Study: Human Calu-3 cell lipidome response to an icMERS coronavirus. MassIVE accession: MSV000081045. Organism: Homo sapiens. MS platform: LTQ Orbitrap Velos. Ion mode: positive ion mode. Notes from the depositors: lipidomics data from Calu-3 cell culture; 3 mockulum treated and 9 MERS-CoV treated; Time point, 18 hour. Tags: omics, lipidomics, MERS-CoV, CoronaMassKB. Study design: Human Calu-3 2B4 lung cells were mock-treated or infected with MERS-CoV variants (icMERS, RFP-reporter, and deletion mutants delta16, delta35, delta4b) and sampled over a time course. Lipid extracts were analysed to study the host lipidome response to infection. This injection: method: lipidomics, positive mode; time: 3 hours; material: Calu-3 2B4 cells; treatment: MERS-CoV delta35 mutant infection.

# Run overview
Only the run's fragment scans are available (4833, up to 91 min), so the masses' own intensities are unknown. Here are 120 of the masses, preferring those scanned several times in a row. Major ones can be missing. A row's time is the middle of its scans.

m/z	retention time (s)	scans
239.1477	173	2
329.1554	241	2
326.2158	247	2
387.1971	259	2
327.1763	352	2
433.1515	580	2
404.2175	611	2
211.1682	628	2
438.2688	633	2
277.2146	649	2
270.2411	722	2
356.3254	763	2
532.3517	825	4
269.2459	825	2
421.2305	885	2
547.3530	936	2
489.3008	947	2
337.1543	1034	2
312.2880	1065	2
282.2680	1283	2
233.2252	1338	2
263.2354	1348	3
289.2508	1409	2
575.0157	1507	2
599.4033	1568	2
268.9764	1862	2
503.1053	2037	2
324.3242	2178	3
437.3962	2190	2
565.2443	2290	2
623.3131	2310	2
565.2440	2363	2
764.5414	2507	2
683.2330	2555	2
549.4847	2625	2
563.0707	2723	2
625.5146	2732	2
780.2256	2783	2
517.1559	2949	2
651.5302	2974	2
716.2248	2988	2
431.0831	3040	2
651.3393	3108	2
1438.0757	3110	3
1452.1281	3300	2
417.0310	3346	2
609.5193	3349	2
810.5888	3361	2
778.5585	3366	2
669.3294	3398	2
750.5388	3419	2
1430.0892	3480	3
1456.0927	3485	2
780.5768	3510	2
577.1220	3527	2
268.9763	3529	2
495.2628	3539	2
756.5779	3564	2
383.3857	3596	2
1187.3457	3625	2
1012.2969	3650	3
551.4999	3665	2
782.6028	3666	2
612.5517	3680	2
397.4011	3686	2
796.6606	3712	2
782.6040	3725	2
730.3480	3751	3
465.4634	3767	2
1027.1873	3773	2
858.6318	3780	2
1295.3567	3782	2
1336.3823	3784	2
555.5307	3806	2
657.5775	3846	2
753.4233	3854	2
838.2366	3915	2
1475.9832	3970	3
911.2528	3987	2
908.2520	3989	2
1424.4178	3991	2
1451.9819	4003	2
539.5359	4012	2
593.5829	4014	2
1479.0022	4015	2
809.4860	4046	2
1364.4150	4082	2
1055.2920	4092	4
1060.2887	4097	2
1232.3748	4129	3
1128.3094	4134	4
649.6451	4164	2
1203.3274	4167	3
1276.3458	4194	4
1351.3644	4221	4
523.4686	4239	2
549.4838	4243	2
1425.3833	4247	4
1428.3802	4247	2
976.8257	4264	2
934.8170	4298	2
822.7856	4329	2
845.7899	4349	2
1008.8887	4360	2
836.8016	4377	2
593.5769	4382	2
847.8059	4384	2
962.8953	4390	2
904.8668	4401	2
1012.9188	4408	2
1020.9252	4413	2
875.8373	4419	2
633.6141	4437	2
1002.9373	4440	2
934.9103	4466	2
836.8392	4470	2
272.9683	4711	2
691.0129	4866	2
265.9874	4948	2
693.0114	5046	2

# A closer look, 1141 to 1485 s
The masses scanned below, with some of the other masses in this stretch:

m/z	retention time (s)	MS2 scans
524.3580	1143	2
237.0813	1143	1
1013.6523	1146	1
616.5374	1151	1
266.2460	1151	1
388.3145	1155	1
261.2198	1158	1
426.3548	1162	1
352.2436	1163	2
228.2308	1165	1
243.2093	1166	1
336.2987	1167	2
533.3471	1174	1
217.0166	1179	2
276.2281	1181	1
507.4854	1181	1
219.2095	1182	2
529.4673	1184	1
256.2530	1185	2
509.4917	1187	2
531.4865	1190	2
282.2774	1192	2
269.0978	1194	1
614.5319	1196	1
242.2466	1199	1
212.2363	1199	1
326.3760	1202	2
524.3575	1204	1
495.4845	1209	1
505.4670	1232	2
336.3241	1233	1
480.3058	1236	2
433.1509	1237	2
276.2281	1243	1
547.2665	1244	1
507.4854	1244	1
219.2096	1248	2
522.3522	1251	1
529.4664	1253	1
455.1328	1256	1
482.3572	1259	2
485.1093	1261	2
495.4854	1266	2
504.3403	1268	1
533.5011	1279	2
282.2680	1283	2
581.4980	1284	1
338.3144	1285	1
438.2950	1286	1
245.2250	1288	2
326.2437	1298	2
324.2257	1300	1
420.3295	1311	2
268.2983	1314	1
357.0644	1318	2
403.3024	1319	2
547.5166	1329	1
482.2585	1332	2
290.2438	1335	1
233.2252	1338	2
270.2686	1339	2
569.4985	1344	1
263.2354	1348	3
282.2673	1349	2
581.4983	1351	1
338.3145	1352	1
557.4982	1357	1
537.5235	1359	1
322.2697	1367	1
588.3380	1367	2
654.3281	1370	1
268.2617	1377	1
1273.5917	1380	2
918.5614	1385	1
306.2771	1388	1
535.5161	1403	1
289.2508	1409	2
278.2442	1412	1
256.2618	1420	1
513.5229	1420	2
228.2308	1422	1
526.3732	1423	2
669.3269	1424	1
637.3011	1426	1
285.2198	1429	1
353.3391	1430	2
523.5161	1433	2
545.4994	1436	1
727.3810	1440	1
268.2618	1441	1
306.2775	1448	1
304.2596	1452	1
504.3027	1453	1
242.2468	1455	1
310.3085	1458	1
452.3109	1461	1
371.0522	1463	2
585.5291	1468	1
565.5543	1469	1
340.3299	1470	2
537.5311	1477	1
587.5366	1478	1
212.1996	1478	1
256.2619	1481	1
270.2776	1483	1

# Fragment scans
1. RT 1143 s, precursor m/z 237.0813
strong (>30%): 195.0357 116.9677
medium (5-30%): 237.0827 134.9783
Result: Reads as inorganic or metal-containing ion.

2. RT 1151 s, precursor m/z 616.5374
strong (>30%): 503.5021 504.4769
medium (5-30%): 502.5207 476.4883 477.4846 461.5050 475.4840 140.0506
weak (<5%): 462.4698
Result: Reads as inorganic or metal-containing ion. This scan alone may not settle the call.

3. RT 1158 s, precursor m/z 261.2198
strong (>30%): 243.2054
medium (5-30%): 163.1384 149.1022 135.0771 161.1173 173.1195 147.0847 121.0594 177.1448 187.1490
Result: Best ion formula, uncertain: C18H29O+. This scan alone may not settle the call.

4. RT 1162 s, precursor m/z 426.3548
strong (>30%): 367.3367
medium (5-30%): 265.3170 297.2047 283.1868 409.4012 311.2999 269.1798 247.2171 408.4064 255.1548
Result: Ion formula C25H48NO4+; adduct and structure open. This scan alone may not settle the call.

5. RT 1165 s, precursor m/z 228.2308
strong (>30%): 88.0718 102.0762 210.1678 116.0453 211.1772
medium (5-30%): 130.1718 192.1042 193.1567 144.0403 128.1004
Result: Best ion formula, uncertain: C14H30NO+. Much of the strong signal is not assigned to this ion.

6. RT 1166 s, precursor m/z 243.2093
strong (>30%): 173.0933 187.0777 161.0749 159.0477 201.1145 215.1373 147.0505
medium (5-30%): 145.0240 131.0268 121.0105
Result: Ion formula C18H27+; adduct and structure open. This scan alone may not settle the call. Much of the strong signal is not assigned to this ion.

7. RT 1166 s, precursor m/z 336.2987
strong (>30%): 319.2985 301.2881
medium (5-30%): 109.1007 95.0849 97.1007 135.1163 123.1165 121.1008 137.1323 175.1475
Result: Likely formula C20H37N3O ([M+H]+, ion C20H38N3O+). This scan alone may not settle the call.

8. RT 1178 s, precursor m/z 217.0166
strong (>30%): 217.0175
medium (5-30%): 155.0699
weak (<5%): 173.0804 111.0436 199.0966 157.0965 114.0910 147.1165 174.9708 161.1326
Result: Precursor loses C3H6 to 174.9708. Low-mass fragments fit 111.0436 C6H7O2+.

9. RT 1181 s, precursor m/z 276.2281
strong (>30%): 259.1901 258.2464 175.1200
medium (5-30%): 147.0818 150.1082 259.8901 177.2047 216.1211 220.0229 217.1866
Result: Ion formula C16H31NNaO+; adduct and structure open. This ion alone may not settle the call.

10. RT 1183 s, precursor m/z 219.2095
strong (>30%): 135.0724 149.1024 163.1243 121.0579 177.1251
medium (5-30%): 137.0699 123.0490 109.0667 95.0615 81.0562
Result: Ion formula C16H27+; adduct and structure open. This scan alone may not settle the call. Much of the strong signal is not assigned to this ion.

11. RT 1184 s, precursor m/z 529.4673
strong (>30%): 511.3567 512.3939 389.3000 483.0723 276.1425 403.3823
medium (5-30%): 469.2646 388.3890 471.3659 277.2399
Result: Best ion formula, uncertain: C32H62N2NaO2+. This ion alone may not settle the call. Much of the strong signal is not assigned to this ion.

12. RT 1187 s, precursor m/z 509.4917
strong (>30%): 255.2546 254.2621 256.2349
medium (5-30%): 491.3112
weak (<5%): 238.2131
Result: Best ion formula, uncertain: C32H63N2O2+. The selected precursor is its M+2 isotope peak.

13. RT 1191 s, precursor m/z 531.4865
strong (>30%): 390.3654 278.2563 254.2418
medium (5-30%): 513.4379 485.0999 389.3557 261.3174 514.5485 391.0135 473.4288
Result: Best ion formula, uncertain: C34H63N2O2+. This scan alone may not settle the call. Much of the strong signal is not assigned to this ion.

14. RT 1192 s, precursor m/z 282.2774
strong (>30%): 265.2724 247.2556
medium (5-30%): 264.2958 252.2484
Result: Best ion formula, uncertain: C18H36NO+. Much of the strong signal is not assigned to this ion.

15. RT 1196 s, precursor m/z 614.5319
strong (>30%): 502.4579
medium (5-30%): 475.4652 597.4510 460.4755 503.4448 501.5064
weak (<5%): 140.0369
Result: Reads as inorganic or metal-containing ion. This scan alone may not settle the call.

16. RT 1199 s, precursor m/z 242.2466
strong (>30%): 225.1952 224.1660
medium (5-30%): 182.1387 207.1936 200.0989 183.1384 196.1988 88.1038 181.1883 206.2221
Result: Best ion formula, uncertain: C15H32NO+. This scan alone may not settle the call. Much of the strong signal is not assigned to this ion.

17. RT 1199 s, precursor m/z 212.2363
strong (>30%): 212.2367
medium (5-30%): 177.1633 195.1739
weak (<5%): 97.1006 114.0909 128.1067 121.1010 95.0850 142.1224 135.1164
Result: Low-mass fragments fit 97.1006 C7H13+.

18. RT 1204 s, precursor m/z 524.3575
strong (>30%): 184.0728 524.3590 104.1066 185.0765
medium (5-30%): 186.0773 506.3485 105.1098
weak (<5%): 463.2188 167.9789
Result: Precursor loses H2O to 506.3485. Best ion formula, uncertain: C26H53NO7P+. The selected precursor is its M+2 isotope peak.

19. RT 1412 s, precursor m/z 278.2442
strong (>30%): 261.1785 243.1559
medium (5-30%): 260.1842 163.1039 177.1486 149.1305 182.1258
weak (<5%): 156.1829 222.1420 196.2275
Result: Best ion formula, uncertain: C16H33NNaO+. This ion alone may not settle the call. Much of the strong signal is not assigned to this ion.

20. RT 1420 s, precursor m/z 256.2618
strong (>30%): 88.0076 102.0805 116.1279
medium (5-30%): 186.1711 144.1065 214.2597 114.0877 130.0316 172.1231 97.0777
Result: Best ion formula, uncertain: C16H34NO+. This scan alone may not settle the call. Much of the strong signal is not assigned to this ion.

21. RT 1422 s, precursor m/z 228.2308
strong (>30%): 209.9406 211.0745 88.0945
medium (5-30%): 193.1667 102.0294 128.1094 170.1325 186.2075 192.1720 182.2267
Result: Best ion formula, uncertain: C14H30NO+. Much of the strong signal is not assigned to this ion.

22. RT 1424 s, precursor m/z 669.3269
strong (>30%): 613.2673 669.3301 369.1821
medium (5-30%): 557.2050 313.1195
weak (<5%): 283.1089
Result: Precursor loses C4H8 to 613.2673. Tentative formulas, best first: C41H46N2NaO5+, score 0.23.

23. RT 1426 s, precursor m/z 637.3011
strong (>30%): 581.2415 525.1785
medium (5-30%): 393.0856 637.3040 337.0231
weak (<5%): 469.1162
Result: Precursor loses C4H8 to 581.2415. Tentative formulas, best first: C27H50NaO15+, score 0.62. If right, neutral C27H50O15, [M+Na]+.

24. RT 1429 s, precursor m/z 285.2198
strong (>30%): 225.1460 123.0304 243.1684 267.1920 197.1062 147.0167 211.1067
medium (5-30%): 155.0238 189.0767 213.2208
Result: Ion formula C20H29O+; adduct and structure open. This scan alone may not settle the call. Much of the strong signal is not assigned to this ion.

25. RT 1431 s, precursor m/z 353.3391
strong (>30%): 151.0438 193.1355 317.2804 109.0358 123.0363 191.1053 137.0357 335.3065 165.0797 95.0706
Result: Ion formula C23H45O2+; adduct and structure open. This scan alone may not settle the call. Much of the strong signal is not assigned to this ion.

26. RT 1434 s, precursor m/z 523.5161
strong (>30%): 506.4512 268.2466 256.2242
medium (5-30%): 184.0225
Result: Ion formula C33H67N2O2+; adduct and structure open. This scan alone may not settle the call. Much of the strong signal is not assigned to this ion.

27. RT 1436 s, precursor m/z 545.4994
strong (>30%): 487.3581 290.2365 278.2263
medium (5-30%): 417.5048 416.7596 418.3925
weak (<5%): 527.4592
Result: Best ion formula, uncertain: C33H66N2NaO2+. This ion alone may not settle the call.

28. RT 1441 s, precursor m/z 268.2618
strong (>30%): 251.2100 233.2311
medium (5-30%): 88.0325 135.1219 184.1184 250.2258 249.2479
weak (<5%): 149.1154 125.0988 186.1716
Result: Best ion formula, uncertain: C17H34NO+. This scan alone may not settle the call. Much of the strong signal is not assigned to this ion.

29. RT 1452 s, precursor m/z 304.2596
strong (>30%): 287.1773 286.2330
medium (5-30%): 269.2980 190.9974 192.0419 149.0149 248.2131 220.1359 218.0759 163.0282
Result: Ion formula C18H35NNaO+; adduct and structure open. This ion alone may not settle the call. Much of the strong signal is not assigned to this ion.

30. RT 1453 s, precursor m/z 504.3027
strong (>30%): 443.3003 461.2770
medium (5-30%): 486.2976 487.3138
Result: Ion formula C23H48NNaO7P+; adduct and structure open. This scan alone may not settle the call.

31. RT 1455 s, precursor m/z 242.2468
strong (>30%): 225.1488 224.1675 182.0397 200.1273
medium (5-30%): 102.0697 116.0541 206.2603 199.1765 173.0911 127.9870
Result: Best ion formula, uncertain: C15H32NO+. This scan alone may not settle the call. Much of the strong signal is not assigned to this ion.

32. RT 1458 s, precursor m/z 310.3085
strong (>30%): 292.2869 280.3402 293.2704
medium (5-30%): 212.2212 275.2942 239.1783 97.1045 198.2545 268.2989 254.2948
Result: Best ion formula, uncertain: C20H40NO+. Much of the strong signal is not assigned to this ion.

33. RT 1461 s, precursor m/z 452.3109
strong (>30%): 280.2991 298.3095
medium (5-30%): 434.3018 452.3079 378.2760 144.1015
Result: Precursor loses H2O to 434.3018. A weak lead: LPE O-17:1, C22H46NO6P, [M+H]+.

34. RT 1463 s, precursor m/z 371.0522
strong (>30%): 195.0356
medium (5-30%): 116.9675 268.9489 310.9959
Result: Reads as metal adduct ion.

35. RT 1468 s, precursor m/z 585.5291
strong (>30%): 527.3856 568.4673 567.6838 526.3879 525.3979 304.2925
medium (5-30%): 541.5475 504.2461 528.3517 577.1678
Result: Ion formula C36H70N2NaO2+; adduct and structure open. This ion alone may not settle the call. Much of the strong signal is not assigned to this ion.

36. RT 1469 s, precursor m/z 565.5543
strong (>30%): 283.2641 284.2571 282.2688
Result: Best ion formula, uncertain: C36H71N2O2+. The selected precursor is its M+2 isotope peak.

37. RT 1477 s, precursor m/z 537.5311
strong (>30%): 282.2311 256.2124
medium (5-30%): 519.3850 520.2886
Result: Best ion formula, uncertain: C34H69N2O2+. This scan alone may not settle the call.

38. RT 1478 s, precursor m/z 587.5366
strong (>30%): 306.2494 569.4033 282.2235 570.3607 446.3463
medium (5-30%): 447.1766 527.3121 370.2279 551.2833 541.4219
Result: Best ion formula, uncertain: C39H71O3+. This ion alone may not settle the call.

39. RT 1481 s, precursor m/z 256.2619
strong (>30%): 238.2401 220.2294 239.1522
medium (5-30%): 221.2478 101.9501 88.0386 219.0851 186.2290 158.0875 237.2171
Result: Best ion formula, uncertain: C16H34NO+. Much of the strong signal is not assigned to this ion.

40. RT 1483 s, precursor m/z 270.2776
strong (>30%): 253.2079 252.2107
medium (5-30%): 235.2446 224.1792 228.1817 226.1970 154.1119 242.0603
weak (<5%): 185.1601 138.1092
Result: Best ion formula, uncertain: C17H36NO+. This scan alone may not settle the call. Much of the strong signal is not assigned to this ion.

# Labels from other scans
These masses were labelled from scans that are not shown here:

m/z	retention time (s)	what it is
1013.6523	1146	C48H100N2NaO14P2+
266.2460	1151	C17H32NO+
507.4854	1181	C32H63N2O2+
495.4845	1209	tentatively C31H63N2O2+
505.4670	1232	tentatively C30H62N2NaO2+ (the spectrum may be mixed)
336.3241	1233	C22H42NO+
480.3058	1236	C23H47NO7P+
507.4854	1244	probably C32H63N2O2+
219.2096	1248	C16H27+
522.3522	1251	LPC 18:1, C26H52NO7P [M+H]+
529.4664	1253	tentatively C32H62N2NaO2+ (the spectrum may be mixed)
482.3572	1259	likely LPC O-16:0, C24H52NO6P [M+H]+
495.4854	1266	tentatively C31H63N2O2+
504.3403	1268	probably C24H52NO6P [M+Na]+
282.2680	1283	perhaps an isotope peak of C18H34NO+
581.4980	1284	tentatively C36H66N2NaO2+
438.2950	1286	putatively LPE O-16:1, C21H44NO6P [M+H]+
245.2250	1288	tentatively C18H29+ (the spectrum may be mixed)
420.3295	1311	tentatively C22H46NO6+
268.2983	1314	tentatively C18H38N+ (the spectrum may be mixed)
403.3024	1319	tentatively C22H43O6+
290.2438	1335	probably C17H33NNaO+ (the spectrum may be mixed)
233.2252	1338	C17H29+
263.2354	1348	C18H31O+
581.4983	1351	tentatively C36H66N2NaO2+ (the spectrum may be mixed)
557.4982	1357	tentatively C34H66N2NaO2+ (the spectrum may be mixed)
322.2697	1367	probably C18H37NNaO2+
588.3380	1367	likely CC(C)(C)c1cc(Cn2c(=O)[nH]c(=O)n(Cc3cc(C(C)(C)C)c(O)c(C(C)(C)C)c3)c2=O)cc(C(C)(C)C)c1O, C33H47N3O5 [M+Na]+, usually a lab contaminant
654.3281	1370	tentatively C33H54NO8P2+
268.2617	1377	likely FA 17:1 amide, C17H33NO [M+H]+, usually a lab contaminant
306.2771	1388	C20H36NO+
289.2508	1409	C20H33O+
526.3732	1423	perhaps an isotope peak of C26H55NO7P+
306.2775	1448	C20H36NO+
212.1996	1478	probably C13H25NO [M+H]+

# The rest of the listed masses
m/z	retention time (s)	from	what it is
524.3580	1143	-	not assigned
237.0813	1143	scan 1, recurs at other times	probably an inorganic or metal-containing ion (perhaps background, or a peak's tail)
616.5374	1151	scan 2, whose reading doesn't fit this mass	not assigned
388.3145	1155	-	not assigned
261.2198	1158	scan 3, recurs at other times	tentatively C18H29O+ (perhaps background, or a peak's tail)
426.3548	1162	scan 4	probably C25H48NO4+
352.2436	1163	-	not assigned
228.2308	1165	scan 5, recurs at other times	tentatively C14H30NO+ (the spectrum may be mixed) (perhaps background, or a peak's tail)
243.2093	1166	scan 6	probably C18H27+ (the spectrum may be mixed)
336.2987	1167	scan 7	probably C20H37N3O [M+H]+
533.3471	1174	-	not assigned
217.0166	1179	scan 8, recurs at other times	not assigned (perhaps background, or a peak's tail)
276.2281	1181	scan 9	probably C16H31NNaO+
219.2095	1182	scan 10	probably C16H27+ (the spectrum may be mixed)
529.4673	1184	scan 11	tentatively C32H62N2NaO2+ (the spectrum may be mixed)
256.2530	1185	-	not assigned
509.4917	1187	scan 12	perhaps an isotope peak of C32H63N2O2+
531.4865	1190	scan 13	tentatively C34H63N2O2+ (the spectrum may be mixed)
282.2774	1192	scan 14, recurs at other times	tentatively C18H36NO+ (the spectrum may be mixed) (perhaps background, or a peak's tail)
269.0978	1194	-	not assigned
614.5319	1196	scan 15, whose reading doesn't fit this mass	not assigned
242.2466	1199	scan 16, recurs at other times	tentatively C15H32NO+ (the spectrum may be mixed) (perhaps background, or a peak's tail)
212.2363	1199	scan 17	not assigned
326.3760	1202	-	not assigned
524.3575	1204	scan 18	perhaps an isotope peak of C26H53NO7P+
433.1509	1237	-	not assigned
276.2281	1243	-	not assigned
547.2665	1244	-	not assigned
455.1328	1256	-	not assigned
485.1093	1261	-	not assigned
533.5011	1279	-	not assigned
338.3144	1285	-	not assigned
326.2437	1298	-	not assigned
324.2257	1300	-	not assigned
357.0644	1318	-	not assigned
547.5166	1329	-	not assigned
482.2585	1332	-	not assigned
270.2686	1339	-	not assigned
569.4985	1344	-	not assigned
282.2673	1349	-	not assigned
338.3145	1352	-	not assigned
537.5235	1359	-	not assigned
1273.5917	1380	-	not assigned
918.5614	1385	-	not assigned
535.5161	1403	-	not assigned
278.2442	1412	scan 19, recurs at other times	tentatively C16H33NNaO+ (the spectrum may be mixed) (perhaps background, or a peak's tail)
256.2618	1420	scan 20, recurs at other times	tentatively C16H34NO+ (the spectrum may be mixed) (perhaps background, or a peak's tail)
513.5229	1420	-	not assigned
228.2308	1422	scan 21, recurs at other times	tentatively C14H30NO+ (the spectrum may be mixed) (perhaps background, or a peak's tail)
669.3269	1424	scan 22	not assigned
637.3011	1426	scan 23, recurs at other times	not assigned (perhaps background, or a peak's tail)
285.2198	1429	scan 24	probably C20H29O+ (the spectrum may be mixed)
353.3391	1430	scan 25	probably C23H45O2+ (the spectrum may be mixed)
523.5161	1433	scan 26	probably C33H67N2O2+ (the spectrum may be mixed)
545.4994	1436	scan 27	tentatively C33H66N2NaO2+
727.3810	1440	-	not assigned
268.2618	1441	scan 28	tentatively C17H34NO+ (the spectrum may be mixed)
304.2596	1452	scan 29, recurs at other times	probably C18H35NNaO+ (the spectrum may be mixed) (perhaps background, or a peak's tail)
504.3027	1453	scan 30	probably C23H48NNaO7P+
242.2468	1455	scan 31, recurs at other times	tentatively C15H32NO+ (the spectrum may be mixed) (perhaps background, or a peak's tail)
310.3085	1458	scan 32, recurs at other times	tentatively C20H40NO+ (the spectrum may be mixed) (perhaps background, or a peak's tail)
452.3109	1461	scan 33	tentatively LPE O-17:1, C22H46NO6P [M+H]+
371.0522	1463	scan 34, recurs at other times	probably a metal adduct ion (perhaps background, or a peak's tail)
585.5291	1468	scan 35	probably C36H70N2NaO2+ (the spectrum may be mixed)
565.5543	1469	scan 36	perhaps an isotope peak of C36H71N2O2+
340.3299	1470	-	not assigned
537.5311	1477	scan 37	tentatively C34H69N2O2+
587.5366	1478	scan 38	tentatively C39H71O3+
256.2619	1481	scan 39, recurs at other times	tentatively C16H34NO+ (the spectrum may be mixed) (perhaps background, or a peak's tail)
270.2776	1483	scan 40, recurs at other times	tentatively C17H36NO+ (the spectrum may be mixed) (perhaps background, or a peak's tail)